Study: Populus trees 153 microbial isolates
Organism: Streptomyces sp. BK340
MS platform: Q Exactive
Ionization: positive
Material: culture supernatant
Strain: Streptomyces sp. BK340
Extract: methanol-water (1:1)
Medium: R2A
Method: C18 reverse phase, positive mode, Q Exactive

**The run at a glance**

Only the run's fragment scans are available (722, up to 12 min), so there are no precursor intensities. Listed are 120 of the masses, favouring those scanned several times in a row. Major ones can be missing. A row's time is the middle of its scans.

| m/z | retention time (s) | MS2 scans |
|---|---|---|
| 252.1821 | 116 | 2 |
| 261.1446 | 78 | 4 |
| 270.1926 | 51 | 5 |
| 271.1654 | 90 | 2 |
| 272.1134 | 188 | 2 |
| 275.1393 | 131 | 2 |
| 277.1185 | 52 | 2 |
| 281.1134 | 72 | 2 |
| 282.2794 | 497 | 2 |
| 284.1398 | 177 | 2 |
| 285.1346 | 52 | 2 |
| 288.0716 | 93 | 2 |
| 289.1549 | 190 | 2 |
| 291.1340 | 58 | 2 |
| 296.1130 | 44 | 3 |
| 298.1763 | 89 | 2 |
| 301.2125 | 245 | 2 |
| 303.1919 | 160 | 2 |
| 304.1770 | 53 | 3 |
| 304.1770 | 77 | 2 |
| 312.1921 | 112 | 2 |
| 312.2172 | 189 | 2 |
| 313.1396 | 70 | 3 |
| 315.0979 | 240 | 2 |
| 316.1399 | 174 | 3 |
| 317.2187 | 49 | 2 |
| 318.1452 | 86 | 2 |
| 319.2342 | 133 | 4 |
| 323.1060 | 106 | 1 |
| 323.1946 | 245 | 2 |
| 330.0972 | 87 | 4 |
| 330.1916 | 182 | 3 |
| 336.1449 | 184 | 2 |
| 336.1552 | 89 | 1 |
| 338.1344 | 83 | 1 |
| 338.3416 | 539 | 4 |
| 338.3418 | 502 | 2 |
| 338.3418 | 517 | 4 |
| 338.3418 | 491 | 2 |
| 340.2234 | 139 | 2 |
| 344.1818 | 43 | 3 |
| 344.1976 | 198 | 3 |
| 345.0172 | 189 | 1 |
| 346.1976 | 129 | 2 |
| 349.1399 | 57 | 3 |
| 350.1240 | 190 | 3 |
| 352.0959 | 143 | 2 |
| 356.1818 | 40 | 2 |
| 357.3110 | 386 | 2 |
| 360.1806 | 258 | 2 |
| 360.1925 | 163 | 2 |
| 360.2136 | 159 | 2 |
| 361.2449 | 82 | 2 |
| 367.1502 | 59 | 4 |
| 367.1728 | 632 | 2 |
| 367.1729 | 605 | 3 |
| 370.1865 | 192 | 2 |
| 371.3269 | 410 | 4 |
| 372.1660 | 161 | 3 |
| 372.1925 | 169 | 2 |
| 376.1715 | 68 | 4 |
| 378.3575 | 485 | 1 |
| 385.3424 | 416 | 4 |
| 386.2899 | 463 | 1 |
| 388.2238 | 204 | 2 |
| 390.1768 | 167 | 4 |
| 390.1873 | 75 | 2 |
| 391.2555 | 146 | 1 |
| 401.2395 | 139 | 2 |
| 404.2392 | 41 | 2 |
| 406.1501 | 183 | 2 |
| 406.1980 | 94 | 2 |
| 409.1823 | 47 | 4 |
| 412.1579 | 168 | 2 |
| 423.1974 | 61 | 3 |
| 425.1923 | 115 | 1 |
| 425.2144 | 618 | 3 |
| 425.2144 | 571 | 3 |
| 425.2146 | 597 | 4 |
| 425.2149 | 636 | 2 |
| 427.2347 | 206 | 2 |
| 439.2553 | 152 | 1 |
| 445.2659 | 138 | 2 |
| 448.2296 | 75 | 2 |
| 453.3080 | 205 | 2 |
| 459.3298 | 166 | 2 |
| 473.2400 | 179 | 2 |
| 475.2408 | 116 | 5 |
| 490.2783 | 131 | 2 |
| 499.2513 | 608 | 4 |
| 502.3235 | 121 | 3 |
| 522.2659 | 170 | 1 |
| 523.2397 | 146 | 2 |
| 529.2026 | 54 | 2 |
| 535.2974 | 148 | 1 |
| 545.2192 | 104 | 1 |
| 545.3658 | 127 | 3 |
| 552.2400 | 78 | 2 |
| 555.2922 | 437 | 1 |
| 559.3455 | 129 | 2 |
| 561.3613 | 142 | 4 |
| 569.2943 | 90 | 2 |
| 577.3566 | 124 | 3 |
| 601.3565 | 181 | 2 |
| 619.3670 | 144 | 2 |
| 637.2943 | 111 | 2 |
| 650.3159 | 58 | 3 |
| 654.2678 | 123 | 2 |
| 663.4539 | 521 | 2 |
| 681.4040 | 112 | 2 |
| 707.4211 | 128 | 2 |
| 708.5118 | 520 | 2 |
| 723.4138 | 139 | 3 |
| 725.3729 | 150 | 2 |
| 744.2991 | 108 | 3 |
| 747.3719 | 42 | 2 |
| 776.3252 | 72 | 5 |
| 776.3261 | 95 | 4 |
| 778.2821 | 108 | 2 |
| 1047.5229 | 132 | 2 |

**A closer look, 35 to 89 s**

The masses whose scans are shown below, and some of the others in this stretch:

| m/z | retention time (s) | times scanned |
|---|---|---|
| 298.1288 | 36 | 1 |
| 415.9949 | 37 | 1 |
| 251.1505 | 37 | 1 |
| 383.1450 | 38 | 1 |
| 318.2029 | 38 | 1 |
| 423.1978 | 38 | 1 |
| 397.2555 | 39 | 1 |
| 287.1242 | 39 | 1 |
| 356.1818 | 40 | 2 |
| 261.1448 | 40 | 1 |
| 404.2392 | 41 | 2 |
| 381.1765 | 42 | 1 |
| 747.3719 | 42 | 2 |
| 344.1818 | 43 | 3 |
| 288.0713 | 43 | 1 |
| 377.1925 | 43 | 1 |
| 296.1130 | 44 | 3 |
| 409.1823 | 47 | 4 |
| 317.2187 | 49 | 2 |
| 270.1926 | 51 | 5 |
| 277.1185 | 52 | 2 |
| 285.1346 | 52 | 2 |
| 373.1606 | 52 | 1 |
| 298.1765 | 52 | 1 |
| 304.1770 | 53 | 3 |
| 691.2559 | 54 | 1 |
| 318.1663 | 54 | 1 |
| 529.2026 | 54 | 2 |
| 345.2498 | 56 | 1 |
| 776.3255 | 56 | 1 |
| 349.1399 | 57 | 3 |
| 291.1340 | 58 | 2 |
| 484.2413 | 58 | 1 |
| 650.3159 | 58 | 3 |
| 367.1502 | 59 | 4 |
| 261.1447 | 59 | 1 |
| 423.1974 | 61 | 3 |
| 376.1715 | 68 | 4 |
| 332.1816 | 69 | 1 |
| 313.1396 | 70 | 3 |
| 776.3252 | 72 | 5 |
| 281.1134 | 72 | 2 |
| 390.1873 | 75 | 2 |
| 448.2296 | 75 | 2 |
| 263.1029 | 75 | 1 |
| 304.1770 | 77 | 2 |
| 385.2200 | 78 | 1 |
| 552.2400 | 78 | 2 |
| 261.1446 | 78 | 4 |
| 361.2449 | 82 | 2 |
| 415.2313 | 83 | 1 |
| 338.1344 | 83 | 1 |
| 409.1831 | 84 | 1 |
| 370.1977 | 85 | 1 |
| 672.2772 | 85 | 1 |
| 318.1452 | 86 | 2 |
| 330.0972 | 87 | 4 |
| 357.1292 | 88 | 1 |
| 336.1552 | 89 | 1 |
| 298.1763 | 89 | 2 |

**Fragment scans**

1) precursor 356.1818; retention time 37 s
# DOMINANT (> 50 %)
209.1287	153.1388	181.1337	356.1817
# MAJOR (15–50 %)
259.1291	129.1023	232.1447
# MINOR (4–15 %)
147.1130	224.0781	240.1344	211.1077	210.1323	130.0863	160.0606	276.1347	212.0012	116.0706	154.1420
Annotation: C16H26N3O6+; most likely C16H25N3O6 as [M+H]+. No structure assigned. Estimated probability 0.97.
Assigned peaks:
356.1817 = precursor
276.1347 = C14H18N3O3+
259.1291 = C11H19N2O5+ (loss of C5H7NO)
240.1344 = C11H18N3O3+
232.1447 = C13H18N3O+
211.1077 = C10H15N2O3+
209.1287 = C11H17N2O2+
181.1337 = C10H17N2O+
160.0606 = C6H10NO4+
153.1388 = C9H17N2+
147.1130 = C6H15N2O2+
130.0863 = C6H12NO2+
129.1023 = C6H13N2O+
116.0706 = C5H10NO2+

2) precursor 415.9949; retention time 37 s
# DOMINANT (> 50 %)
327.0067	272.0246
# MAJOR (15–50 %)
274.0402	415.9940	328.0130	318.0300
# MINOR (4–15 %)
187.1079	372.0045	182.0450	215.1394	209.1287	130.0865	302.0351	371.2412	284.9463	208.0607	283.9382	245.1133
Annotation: Fragments with one fitting formula: 130.0865 C6H12NO2+.

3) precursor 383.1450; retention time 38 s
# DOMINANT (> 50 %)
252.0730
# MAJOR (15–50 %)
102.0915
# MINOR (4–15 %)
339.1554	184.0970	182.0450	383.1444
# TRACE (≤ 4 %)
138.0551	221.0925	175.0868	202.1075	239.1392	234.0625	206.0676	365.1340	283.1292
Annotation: The ion is C17H23N2O8+. A better scan would help confirm this.

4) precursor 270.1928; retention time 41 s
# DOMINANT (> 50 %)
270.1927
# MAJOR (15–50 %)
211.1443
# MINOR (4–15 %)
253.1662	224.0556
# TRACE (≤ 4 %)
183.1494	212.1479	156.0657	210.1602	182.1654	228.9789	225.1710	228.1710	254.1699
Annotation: C12H24N5O2+; most likely C12H23N5O2 as [M+H]+. No structure assigned. Estimated probability 0.99. Likely class: Carboxylic acids and derivatives.
Assigned peaks:
270.1927 = precursor
253.1662 = C12H21N4O2+ (loss of NH3)
211.1443 = C11H19N2O2+ (loss of CH5N3)
183.1494 = C10H19N2O+ (loss of C2H5N3O)
Possible structures for C12H23N5O2 [M+H]+ (probability):
0.43 cyclo(L-Leu-Arg), CC(C)CC1NC(=O)C(CCCNC(=N)N)NC1=O
0.04 CCC(C)C1NC(=O)C(CCCNC(=N)N)NC1=O (in silico)
0.53 other

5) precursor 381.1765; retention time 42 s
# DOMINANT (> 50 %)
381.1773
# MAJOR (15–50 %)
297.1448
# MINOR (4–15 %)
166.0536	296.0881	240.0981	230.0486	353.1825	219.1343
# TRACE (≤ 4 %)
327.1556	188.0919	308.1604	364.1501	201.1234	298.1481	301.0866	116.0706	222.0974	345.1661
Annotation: Ion formula probably C17H25N4O6+. A better scan would help confirm this. Estimated probability 0.64.
Assigned peaks:
381.1773 = precursor
364.1501 = C17H22N3O6+ (loss of NH3)
353.1825 = C16H25N4O5+ (loss of CO)
327.1556 = C15H23N2O6+ (loss of C2H2N2)
308.1604 = C15H22N3O4+ (loss of C2H3NO2)
297.1448 = C14H21N2O5+ (loss of C3H4N2O)
296.0881 = C12H14N3O6+ (loss of C5H11N)
240.0981 = C10H14N3O4+
222.0974 = C8H16NO6+
219.1343 = C9H19N2O4+
188.0919 = C8H14NO4+
166.0536 = C11H6N2+•
116.0706 = C5H10NO2+

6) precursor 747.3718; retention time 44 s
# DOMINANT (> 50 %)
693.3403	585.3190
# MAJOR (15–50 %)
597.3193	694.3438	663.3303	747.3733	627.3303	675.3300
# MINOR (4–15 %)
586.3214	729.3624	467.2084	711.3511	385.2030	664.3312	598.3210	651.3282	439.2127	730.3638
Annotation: Mass differences fit H2O to 729.3624, 3 H2O to 693.3403, C6H10O5 to 585.3190. Ranked ion formulas (unconfirmed): C42H50F3N4O5+, score 0.85; C38H55N2O13+, score 0.13. The first would be C42H49F3N4O5 as [M+H]+. Under C42H50F3N4O5+: assigned product ions: 729.3624 C42H48F3N4O4+, 711.3511 C42H46F3N4O3+, 693.3403 C42H44F3N4O2+.

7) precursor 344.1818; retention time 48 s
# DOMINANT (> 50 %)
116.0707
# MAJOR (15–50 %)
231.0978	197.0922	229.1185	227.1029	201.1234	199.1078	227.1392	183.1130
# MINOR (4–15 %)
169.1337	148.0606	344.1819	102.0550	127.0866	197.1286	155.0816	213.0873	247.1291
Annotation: C15H26N3O6+; most likely C15H25N3O6 as [M+H]+. No structure assigned. Estimated probability 0.98.
Assigned peaks:
344.1819 = precursor
247.1291 = C10H19N2O5+ (loss of C5H7NO)
231.0978 = C9H15N2O5+
229.1185 = C10H17N2O4+
227.1392 = C11H19N2O3+
227.1029 = C10H15N2O4+
213.0873 = C9H13N2O4+
199.1078 = C9H15N2O3+
197.1286 = C10H17N2O2+
197.0922 = C9H13N2O3+
183.1130 = C9H15N2O2+
169.1337 = C9H17N2O+
155.0816 = C7H11N2O2+
148.0606 = C5H10NO4+
127.0866 = C6H11N2O+
116.0707 = C5H10NO2+
102.0550 = C4H8NO2+

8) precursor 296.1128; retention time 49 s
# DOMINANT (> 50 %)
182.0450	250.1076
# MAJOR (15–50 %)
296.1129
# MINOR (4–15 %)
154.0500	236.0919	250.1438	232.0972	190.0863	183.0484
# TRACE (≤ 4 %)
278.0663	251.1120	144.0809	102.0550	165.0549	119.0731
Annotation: Tentatively 2-[[(1R)-1-carboxy-2-phenylethyl]amino]pentanedioic acid, O=C(O)CCC(NC(Cc1ccccc1)C(=O)O)C(=O)O (C14H17NO6, [M+H]+). Estimated probability 0.55. Likely class: Carboxylic acids and derivatives.
Assigned peaks:
296.1129 = precursor
250.1076 = C13H16NO4+ (loss of CH2O2)
236.0919 = C12H14NO4+ (loss of C2H4O2)
232.0972 = C13H14NO3+ (loss of CH2O2 + H2O)
190.0863 = C11H12NO2+
182.0450 = C8H8NO4+
154.0500 = C7H8NO3+
Possible structures for C14H17NO6 [M+H]+ (probability):
0.55 2-[[(1R)-1-carboxy-2-phenylethyl]amino]pentanedioic acid, O=C(O)CCC(NC(Cc1ccccc1)C(=O)O)C(=O)O
0.04 2-[(1-carboxy-3-phenylpropyl)amino]butanedioic acid, O=C(O)CC(NC(CCc1ccccc1)C(=O)O)C(=O)O
0.41 other

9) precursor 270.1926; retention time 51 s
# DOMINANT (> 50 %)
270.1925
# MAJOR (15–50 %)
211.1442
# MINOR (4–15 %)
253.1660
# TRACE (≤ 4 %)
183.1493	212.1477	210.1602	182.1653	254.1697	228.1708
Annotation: C12H24N5O2+; most likely C12H23N5O2 as [M+H]+. No structure assigned. Estimated probability 0.99. Likely class: Carboxylic acids and derivatives.
Assigned peaks:
270.1925 = precursor
253.1660 = C12H21N4O2+ (loss of NH3)
211.1442 = C11H19N2O2+ (loss of CH5N3)
210.1602 = C11H20N3O+ (loss of CH4N2O)
183.1493 = C10H19N2O+ (loss of C2H5N3O)
Possible structures for C12H23N5O2 [M+H]+ (probability):
0.43 cyclo(L-Leu-Arg), CC(C)CC1NC(=O)C(CCCNC(=N)N)NC1=O
0.04 CCC(C)C1NC(=O)C(CCCNC(=N)N)NC1=O (in silico)
0.53 other

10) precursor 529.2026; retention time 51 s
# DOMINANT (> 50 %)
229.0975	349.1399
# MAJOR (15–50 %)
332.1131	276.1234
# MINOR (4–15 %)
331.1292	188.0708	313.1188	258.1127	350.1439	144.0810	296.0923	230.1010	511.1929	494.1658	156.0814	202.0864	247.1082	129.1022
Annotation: C23H33N2O12+; most likely C23H32N2O12 as [M+H]+. No structure assigned. Estimated probability 0.98.
Assigned peaks:
511.1929 = C23H31N2O11+ (loss of H2O)
494.1658 = C23H28NO11+ (loss of H2O + NH3)
349.1399 = C17H21N2O6+
332.1131 = C17H18NO6+
331.1292 = C17H19N2O5+
276.1234 = C15H18NO4+
258.1127 = C15H16NO3+
247.1082 = C13H15N2O3+
229.0975 = C13H13N2O2+
202.0864 = C12H12NO2+
188.0708 = C11H10NO2+
156.0814 = C11H10N+
144.0810 = C10H10N+
129.1022 = C6H13N2O+

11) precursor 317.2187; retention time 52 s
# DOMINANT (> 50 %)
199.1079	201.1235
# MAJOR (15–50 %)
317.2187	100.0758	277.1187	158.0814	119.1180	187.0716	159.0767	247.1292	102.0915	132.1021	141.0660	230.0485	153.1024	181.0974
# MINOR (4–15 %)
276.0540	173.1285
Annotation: Fragments with one fitting formula: 173.1285 C8H17N2O2+, 159.0767 C6H11N2O3+, 158.0814 C7H12NO3+, 153.1024 C8H13N2O+, 141.0660 C6H9N2O2+, 132.1021 C6H14NO2+, 119.1180 C5H15N2O+, 102.0915 C5H12NO+, 100.0758 C5H10NO+. Ranked ion formulas (unconfirmed): C14H29N4O4+, score 0.23.

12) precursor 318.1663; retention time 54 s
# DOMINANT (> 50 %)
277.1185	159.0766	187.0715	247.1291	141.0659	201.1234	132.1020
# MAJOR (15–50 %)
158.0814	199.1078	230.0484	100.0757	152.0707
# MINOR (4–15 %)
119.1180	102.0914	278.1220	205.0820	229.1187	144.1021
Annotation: C13H24N3O6+; most likely C13H23N3O6 as [M+H]+. No structure assigned. Estimated probability 0.92.
Assigned peaks:
247.1291 = C10H19N2O5+ (loss of C3H5NO)
229.1187 = C10H17N2O4+ (loss of C3H7NO2)
205.0820 = C7H13N2O5+
199.1078 = C9H15N2O3+
187.0715 = C7H11N2O4+
159.0766 = C6H11N2O3+
158.0814 = C7H12NO3+
152.0707 = C8H10NO2+
144.1021 = C7H14NO2+
141.0659 = C6H9N2O2+
132.1020 = C6H14NO2+
119.1180 = C5H15N2O+
102.0914 = C5H12NO+
100.0757 = C5H10NO+

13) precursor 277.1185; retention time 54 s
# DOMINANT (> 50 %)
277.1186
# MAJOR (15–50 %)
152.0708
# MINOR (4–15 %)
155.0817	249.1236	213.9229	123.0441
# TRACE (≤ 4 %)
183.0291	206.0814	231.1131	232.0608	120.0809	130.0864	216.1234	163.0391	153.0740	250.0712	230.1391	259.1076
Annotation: The ion is C14H17N2O4+. Estimated probability 1.00. Likely class: Carboxylic acids and derivatives.
Assigned peaks:
277.1186 = precursor
259.1076 = C14H15N2O3+ (loss of H2O)
249.1236 = C13H17N2O3+ (loss of CO)
232.0608 = C12H10NO4+ (loss of C2H7N)
231.1131 = C13H15N2O2+ (loss of CH2O2)
206.0814 = C11H12NO3+ (loss of C3H5NO)
163.0391 = C9H7O3+
155.0817 = C7H11N2O2+
152.0708 = C8H10NO2+
130.0864 = C6H12NO2+
123.0441 = C7H7O2+
120.0809 = C8H10N+

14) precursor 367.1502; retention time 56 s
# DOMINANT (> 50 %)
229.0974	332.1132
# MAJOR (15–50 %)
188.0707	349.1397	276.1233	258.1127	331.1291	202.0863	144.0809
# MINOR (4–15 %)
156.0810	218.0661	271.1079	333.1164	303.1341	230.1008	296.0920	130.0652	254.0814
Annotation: Likely 1-beta-D-Glucopyranosyl-L-tryptophan, NC(Cc1cn(C2OC(CO)C(O)C(O)C2O)c2ccccc12)C(=O)O or a close isomer (C17H22N2O7, [M+H]+). Estimated probability 0.84.
Assigned peaks:
349.1397 = C17H21N2O6+ (loss of H2O)
332.1132 = C17H18NO6+ (loss of H2O + NH3)
331.1291 = C17H19N2O5+ (loss of 2 H2O)
303.1341 = C16H19N2O4+ (loss of CH2O2 + H2O)
296.0920 = C17H14NO4+
276.1233 = C15H18NO4+ (loss of C2H5NO3)
271.1079 = C15H15N2O3+
258.1127 = C15H16NO3+
254.0814 = C15H12NO3+
229.0974 = C13H13N2O2+
218.0661 = C8H12NO6+
202.0863 = C12H12NO2+
188.0707 = C11H10NO2+
156.0810 = C11H10N+
144.0809 = C10H10N+
130.0652 = C9H8N+

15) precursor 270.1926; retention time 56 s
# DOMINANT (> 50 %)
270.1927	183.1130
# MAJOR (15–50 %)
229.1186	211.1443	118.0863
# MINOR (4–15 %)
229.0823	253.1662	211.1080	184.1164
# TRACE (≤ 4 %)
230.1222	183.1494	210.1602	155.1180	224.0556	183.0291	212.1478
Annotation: C12H24N5O2+; most likely C12H23N5O2 as [M+H]+. No structure assigned. Estimated probability 0.96. Likely class: Carboxylic acids and derivatives.
Assigned peaks:
270.1927 = precursor
253.1662 = C12H21N4O2+ (loss of NH3)
211.1443 = C11H19N2O2+ (loss of CH5N3)
183.1130 = C9H15N2O2+ (loss of C3H9N3)
118.0863 = C5H12NO2+
Possible structures for C12H23N5O2 [M+H]+ (probability):
0.50 cyclo(L-Leu-Arg), CC(C)CC1NC(=O)C(CCCNC(=N)N)NC1=O
0.06 CCC(C)C1NC(=O)C(CCCNC(=N)N)NC1=O (in silico)
0.44 other

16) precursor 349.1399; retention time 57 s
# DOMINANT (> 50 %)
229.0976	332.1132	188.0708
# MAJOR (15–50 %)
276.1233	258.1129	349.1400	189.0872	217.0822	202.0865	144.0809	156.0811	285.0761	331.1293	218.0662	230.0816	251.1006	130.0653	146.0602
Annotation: Comes out with scan 14, and together they fit one molecule, C17H22N2O7, as [M+H]+ there and [M+H-H2O]+ here. The ion is then C17H21N2O6+.
Assigned peaks:
349.1400 = precursor
332.1132 = C17H18NO6+ (loss of NH3)
331.1293 = C17H19N2O5+ (loss of H2O)
285.0761 = C16H13O5+
276.1233 = C15H18NO4+ (loss of C2H3NO2)
258.1129 = C15H16NO3+ (loss of C2H5NO3)
230.0816 = C13H12NO3+
229.0976 = C13H13N2O2+
218.0662 = C8H12NO6+
217.0822 = C8H13N2O5+
202.0865 = C12H12NO2+
189.0872 = C7H13N2O4+
188.0708 = C11H10NO2+
156.0811 = C11H10N+
146.0602 = C9H8NO+
144.0809 = C10H10N+
130.0653 = C9H8N+

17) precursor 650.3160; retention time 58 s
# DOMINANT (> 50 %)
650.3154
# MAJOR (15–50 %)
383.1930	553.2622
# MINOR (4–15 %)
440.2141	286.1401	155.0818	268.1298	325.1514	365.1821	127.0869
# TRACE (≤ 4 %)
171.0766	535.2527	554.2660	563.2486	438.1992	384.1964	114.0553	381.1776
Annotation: Fragments with one fitting formula: 171.0766 C7H11N2O3+, 155.0818 C7H11N2O2+, 127.0869 C6H11N2O+, 114.0553 C5H8NO2+.

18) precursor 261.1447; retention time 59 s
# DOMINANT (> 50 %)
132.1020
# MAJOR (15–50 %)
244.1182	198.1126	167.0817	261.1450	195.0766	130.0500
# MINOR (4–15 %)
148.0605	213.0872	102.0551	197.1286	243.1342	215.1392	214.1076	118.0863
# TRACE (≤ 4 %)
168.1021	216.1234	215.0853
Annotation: The ion is C11H21N2O5+. Estimated probability 1.00. Likely class: Carboxylic acids and derivatives.
Assigned peaks:
261.1450 = precursor
244.1182 = C11H18NO5+ (loss of NH3)
243.1342 = C11H19N2O4+ (loss of H2O)
215.1392 = C10H19N2O3+ (loss of CH2O2)
214.1076 = C10H16NO4+ (loss of CH5NO)
213.0872 = C9H13N2O4+
198.1126 = C10H16NO3+ (loss of CH5NO2)
197.1286 = C10H17N2O2+ (loss of CH2O2 + H2O)
195.0766 = C9H11N2O3+
167.0817 = C8H11N2O2+
148.0605 = C5H10NO4+
132.1020 = C6H14NO2+
130.0500 = C5H8NO3+
118.0863 = C5H12NO2+
102.0551 = C4H8NO2+

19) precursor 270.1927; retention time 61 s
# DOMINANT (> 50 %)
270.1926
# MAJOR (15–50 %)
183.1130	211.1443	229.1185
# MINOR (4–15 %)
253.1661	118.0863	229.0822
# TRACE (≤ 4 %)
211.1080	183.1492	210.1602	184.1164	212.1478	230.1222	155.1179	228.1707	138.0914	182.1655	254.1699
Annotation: C12H24N5O2+; most likely C12H23N5O2 as [M+H]+. No structure assigned. Estimated probability 0.96. Likely class: Carboxylic acids and derivatives.
Assigned peaks:
270.1926 = precursor
253.1661 = C12H21N4O2+ (loss of NH3)
211.1443 = C11H19N2O2+ (loss of CH5N3)
210.1602 = C11H20N3O+ (loss of CH4N2O)
183.1492 = C10H19N2O+ (loss of C2H5N3O)
183.1130 = C9H15N2O2+ (loss of C3H9N3)
118.0863 = C5H12NO2+
Possible structures for C12H23N5O2 [M+H]+ (probability):
0.50 cyclo(L-Leu-Arg), CC(C)CC1NC(=O)C(CCCNC(=N)N)NC1=O
0.06 CCC(C)C1NC(=O)C(CCCNC(=N)N)NC1=O (in silico)
0.44 other

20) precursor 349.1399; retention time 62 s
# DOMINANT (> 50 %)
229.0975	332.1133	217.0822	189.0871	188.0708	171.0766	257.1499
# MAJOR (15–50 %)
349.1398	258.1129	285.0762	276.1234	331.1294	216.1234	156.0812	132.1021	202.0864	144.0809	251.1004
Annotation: Appears at about the same time as scan 14, and together they fit one molecule, C17H22N2O7, as [M+H]+ there and [M+H-H2O]+ here. The ion is then C17H21N2O6+.
Assigned peaks:
349.1398 = precursor
332.1133 = C17H18NO6+ (loss of NH3)
331.1294 = C17H19N2O5+ (loss of H2O)
285.0762 = C16H13O5+
276.1234 = C15H18NO4+ (loss of C2H3NO2)
258.1129 = C15H16NO3+ (loss of C2H5NO3)
229.0975 = C13H13N2O2+
217.0822 = C8H13N2O5+
202.0864 = C12H12NO2+
189.0871 = C7H13N2O4+
188.0708 = C11H10NO2+
171.0766 = C7H11N2O3+
156.0812 = C11H10N+
144.0809 = C10H10N+
132.1021 = C6H14NO2+

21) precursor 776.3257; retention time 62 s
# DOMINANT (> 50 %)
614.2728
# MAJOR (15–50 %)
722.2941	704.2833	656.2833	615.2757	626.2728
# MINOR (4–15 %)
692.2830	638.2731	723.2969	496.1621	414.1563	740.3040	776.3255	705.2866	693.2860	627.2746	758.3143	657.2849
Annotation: Mass differences fit 3 H2O to 722.2941, C6H10O5 to 614.2728.

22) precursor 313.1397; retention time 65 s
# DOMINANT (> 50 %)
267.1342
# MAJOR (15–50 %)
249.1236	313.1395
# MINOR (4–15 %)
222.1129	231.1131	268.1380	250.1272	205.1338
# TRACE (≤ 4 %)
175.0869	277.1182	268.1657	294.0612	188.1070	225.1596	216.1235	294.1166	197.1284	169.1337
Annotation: C14H21N2O6+; most likely C14H20N2O6 as [M+H]+. No structure assigned. Estimated probability 0.96. Likely class: Carboxylic acids and derivatives.
Assigned peaks:
313.1395 = precursor
267.1342 = C13H19N2O4+ (loss of CH2O2)
249.1236 = C13H17N2O3+ (loss of CH2O2 + H2O)
231.1131 = C13H15N2O2+
222.1129 = C12H16NO3+ (loss of C2H5NO3)
205.1338 = C12H17N2O+

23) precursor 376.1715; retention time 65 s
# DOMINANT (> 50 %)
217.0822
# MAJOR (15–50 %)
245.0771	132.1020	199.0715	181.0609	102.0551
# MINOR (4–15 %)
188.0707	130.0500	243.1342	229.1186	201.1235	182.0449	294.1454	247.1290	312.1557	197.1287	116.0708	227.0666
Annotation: C15H26N3O8+; most likely C15H25N3O8 as [M+H]+. No structure assigned. Estimated probability 0.96.
Assigned peaks:
312.1557 = C14H22N3O5+ (loss of CH2O2 + H2O)
294.1454 = C14H20N3O4+
247.1290 = C10H19N2O5+
245.0771 = C9H13N2O6+
243.1342 = C11H19N2O4+
229.1186 = C10H17N2O4+
227.0666 = C9H11N2O5+
217.0822 = C8H13N2O5+
199.0715 = C8H11N2O4+
197.1287 = C10H17N2O2+
188.0707 = C11H10NO2+
182.0449 = C8H8NO4+
181.0609 = C8H9N2O3+
132.1020 = C6H14NO2+
130.0500 = C5H8NO3+
116.0708 = C5H10NO2+
102.0551 = C4H8NO2+

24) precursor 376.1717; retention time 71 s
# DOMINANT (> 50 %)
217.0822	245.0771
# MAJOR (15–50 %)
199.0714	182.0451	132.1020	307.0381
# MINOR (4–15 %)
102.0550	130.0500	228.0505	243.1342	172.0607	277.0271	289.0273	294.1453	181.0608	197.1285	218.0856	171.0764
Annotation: C15H26N3O8+; most likely C15H25N3O8 as [M+H]+. No structure assigned. Estimated probability 0.99.
Assigned peaks:
294.1453 = C14H20N3O4+
245.0771 = C9H13N2O6+
243.1342 = C11H19N2O4+
228.0505 = C9H10NO6+
217.0822 = C8H13N2O5+
199.0714 = C8H11N2O4+
197.1285 = C10H17N2O2+
182.0451 = C8H8NO4+
181.0608 = C8H9N2O3+
172.0607 = C7H10NO4+
171.0764 = C7H11N2O3+
132.1020 = C6H14NO2+
130.0500 = C5H8NO3+
102.0550 = C4H8NO2+

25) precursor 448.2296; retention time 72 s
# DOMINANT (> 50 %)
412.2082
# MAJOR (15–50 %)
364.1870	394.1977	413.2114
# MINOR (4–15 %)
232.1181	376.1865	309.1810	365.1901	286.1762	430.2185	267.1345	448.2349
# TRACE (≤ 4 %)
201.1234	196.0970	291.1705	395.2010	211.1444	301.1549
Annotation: C19H34N3O9+; most likely C19H33N3O9 as [M+H]+. No structure assigned. Estimated probability 0.96. Likely class: Carboxylic acids and derivatives.
Assigned peaks:
430.2185 = C19H32N3O8+ (loss of H2O)
412.2082 = C19H30N3O7+ (loss of 2 H2O)
394.1977 = C19H28N3O6+ (loss of 3 H2O)
376.1865 = C19H26N3O5+
364.1870 = C18H26N3O5+
309.1810 = C16H25N2O4+
286.1762 = C13H24N3O4+
267.1345 = C13H19N2O4+
232.1181 = C10H18NO5+

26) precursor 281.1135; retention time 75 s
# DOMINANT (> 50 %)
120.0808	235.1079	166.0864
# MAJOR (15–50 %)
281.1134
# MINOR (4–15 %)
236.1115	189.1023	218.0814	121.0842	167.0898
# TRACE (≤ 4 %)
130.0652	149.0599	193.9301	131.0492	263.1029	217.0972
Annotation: Formula C13H16N2O5, ion [M+H]+. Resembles Asp-Phe (NC(CC(=O)O)C(O)=NC(Cc1ccccc1)C(=O)O) but not peak for peak; possibly an isomer. Compound class: Organic acids and derivatives / Carboxylic acids and derivatives.
Assigned peaks:
281.1134 = precursor
235.1079 = C12H15N2O3+ (loss of CH2O2)
217.0972 = C12H13N2O2+ (loss of CH2O2 + H2O)
166.0864 = C9H12NO2+
149.0599 = C9H9O2+
131.0492 = C9H7O+
130.0652 = C9H8N+
120.0808 = C8H10N+

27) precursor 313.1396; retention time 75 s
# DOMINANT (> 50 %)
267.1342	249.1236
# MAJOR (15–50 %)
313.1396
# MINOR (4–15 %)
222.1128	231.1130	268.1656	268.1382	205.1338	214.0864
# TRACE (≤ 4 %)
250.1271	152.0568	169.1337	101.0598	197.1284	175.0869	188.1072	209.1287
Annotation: C14H21N2O6+; most likely C14H20N2O6 as [M+H]+. No structure assigned. Estimated probability 0.97. Likely class: Carboxylic acids and derivatives.
Assigned peaks:
313.1396 = precursor
267.1342 = C13H19N2O4+ (loss of CH2O2)
249.1236 = C13H17N2O3+ (loss of CH2O2 + H2O)
231.1130 = C13H15N2O2+
222.1128 = C12H16NO3+ (loss of C2H5NO3)
214.0864 = C13H12NO2+
205.1338 = C12H17N2O+

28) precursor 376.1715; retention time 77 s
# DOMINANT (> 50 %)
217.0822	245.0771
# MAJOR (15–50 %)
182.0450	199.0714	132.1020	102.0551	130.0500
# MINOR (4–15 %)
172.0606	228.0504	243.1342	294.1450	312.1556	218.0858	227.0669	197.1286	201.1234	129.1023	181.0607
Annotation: C15H26N3O8+; most likely C15H25N3O8 as [M+H]+. No structure assigned. Estimated probability 1.00.
Assigned peaks:
312.1556 = C14H22N3O5+ (loss of CH2O2 + H2O)
294.1450 = C14H20N3O4+
245.0771 = C9H13N2O6+
243.1342 = C11H19N2O4+
228.0504 = C9H10NO6+
227.0669 = C9H11N2O5+
217.0822 = C8H13N2O5+
199.0714 = C8H11N2O4+
197.1286 = C10H17N2O2+
182.0450 = C8H8NO4+
181.0607 = C8H9N2O3+
172.0606 = C7H10NO4+
132.1020 = C6H14NO2+
130.0500 = C5H8NO3+
129.1023 = C6H13N2O+
102.0551 = C4H8NO2+

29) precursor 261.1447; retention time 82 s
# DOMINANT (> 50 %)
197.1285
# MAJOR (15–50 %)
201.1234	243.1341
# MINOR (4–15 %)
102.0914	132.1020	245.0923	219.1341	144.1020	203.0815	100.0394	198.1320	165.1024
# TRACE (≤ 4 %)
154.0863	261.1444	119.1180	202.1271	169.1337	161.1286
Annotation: C11H21N2O5+; most likely C11H20N2O5 as [M+H]+. No structure assigned. Estimated probability 0.97. Likely class: Fatty Acyls.
Assigned peaks:
261.1444 = precursor
243.1341 = C11H19N2O4+ (loss of H2O)
219.1341 = C9H19N2O4+ (loss of C2H2O)
197.1285 = C10H17N2O2+ (loss of CH2O2 + H2O)
165.1024 = C9H13N2O+
144.1020 = C7H14NO2+
132.1020 = C6H14NO2+
102.0914 = C5H12NO+
100.0394 = C4H6NO2+
Possible structures for C11H20N2O5 [M+H]+ (probability):
0.20 CC(=O)N(O)CCCCCNC(=O)CCC(=O)O (in silico)
0.80 other

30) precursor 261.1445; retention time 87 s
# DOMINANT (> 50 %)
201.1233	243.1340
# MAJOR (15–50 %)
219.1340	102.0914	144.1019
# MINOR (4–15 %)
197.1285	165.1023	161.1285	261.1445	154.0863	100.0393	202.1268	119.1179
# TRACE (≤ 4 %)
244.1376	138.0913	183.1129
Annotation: C11H21N2O5+; most likely C11H20N2O5 as [M+H]+. No structure assigned. Estimated probability 0.99. Likely class: Fatty Acyls.
Assigned peaks:
261.1445 = precursor
243.1340 = C11H19N2O4+ (loss of H2O)
219.1340 = C9H19N2O4+ (loss of C2H2O)
197.1285 = C10H17N2O2+ (loss of CH2O2 + H2O)
165.1023 = C9H13N2O+
161.1285 = C7H17N2O2+
154.0863 = C8H12NO2+
144.1019 = C7H14NO2+
119.1179 = C5H15N2O+
102.0914 = C5H12NO+
100.0393 = C4H6NO2+
Possible structures for C11H20N2O5 [M+H]+ (probability):
0.20 CC(=O)N(O)CCCCCNC(=O)CCC(=O)O (in silico)
0.80 other

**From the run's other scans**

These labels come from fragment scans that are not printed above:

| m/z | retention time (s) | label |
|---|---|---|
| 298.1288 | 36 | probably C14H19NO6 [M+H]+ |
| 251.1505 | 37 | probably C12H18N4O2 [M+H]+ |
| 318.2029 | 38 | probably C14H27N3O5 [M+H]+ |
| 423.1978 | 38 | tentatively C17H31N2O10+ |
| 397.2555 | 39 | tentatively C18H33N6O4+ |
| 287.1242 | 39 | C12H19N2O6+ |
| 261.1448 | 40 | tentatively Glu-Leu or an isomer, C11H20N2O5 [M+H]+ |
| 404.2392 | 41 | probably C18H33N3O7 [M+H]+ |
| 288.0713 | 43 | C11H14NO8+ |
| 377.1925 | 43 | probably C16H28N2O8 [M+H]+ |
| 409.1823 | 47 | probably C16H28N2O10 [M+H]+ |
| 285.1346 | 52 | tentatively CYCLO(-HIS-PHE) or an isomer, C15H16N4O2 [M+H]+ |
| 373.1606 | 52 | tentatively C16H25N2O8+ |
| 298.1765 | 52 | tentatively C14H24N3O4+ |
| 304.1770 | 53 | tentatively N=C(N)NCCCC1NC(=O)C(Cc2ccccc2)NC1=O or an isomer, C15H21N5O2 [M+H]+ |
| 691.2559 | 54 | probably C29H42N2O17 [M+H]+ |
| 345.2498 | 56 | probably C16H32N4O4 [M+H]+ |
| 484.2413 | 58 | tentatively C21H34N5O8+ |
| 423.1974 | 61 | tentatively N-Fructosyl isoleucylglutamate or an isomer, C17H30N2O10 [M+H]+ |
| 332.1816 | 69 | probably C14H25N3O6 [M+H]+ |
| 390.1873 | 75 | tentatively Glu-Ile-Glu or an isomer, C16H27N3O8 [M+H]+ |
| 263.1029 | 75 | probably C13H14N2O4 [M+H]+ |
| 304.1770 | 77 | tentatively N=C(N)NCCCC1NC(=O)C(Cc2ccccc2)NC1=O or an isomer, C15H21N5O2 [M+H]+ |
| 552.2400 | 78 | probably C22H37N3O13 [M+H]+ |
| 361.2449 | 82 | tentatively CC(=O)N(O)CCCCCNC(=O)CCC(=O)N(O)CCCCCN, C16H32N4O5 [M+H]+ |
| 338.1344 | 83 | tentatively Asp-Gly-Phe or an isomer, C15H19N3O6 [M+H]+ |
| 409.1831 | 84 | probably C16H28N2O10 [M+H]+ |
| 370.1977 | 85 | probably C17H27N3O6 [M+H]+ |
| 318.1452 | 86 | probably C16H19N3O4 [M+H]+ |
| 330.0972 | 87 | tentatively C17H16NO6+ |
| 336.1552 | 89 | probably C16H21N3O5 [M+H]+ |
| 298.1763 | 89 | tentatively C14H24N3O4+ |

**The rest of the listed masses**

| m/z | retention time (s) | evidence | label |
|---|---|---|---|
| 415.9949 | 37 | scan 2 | unlabelled |
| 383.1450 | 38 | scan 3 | probably C17H23N2O8+ |
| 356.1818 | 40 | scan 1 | probably C16H25N3O6 [M+H]+ |
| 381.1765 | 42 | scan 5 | tentatively C17H25N4O6+ |
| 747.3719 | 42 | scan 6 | unlabelled |
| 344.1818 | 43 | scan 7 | probably C15H25N3O6 [M+H]+ |
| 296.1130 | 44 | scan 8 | tentatively 2-[[(1R)-1-carboxy-2-phenylethyl]amino]pentanedioic acid, C14H17NO6 [M+H]+ |
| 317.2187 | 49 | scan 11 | unlabelled |
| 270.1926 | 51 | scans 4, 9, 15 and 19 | probably C12H23N5O2 [M+H]+ |
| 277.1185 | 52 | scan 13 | C14H17N2O4+ |
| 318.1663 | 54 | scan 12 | probably C13H23N3O6 [M+H]+ |
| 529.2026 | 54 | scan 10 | probably C23H32N2O12 [M+H]+ |
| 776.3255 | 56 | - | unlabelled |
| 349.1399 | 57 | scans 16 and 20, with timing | probably [M+H-H2O]+ of the molecule that gives 367.1502 (likely 1-beta-D-Glucopyranosyl-L-tryptophan or an isomer) |
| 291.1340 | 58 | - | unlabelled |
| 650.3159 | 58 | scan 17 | unlabelled |
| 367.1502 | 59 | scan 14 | likely 1-beta-D-Glucopyranosyl-L-tryptophan or an isomer, C17H22N2O7 [M+H]+ |
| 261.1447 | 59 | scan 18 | C11H21N2O5+ |
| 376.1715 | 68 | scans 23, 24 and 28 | probably C15H25N3O8 [M+H]+ |
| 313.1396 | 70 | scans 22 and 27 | probably C14H20N2O6 [M+H]+ |
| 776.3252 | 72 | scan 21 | unlabelled |
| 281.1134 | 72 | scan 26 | tentatively Asp-Phe or an isomer, C13H16N2O5 [M+H]+ |
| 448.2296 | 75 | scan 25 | probably C19H33N3O9 [M+H]+ |
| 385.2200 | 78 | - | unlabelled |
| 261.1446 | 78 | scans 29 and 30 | probably C11H20N2O5 [M+H]+ |
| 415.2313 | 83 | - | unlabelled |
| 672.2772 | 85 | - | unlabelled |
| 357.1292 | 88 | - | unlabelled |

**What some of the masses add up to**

- At 59 s, 2 masses probably come from one molecule, likely 1-beta-D-Glucopyranosyl-L-tryptophan or an isomer (C17H22N2O7): 367.1502 [M+H]+ and 349.1399 [M+H-H2O]+.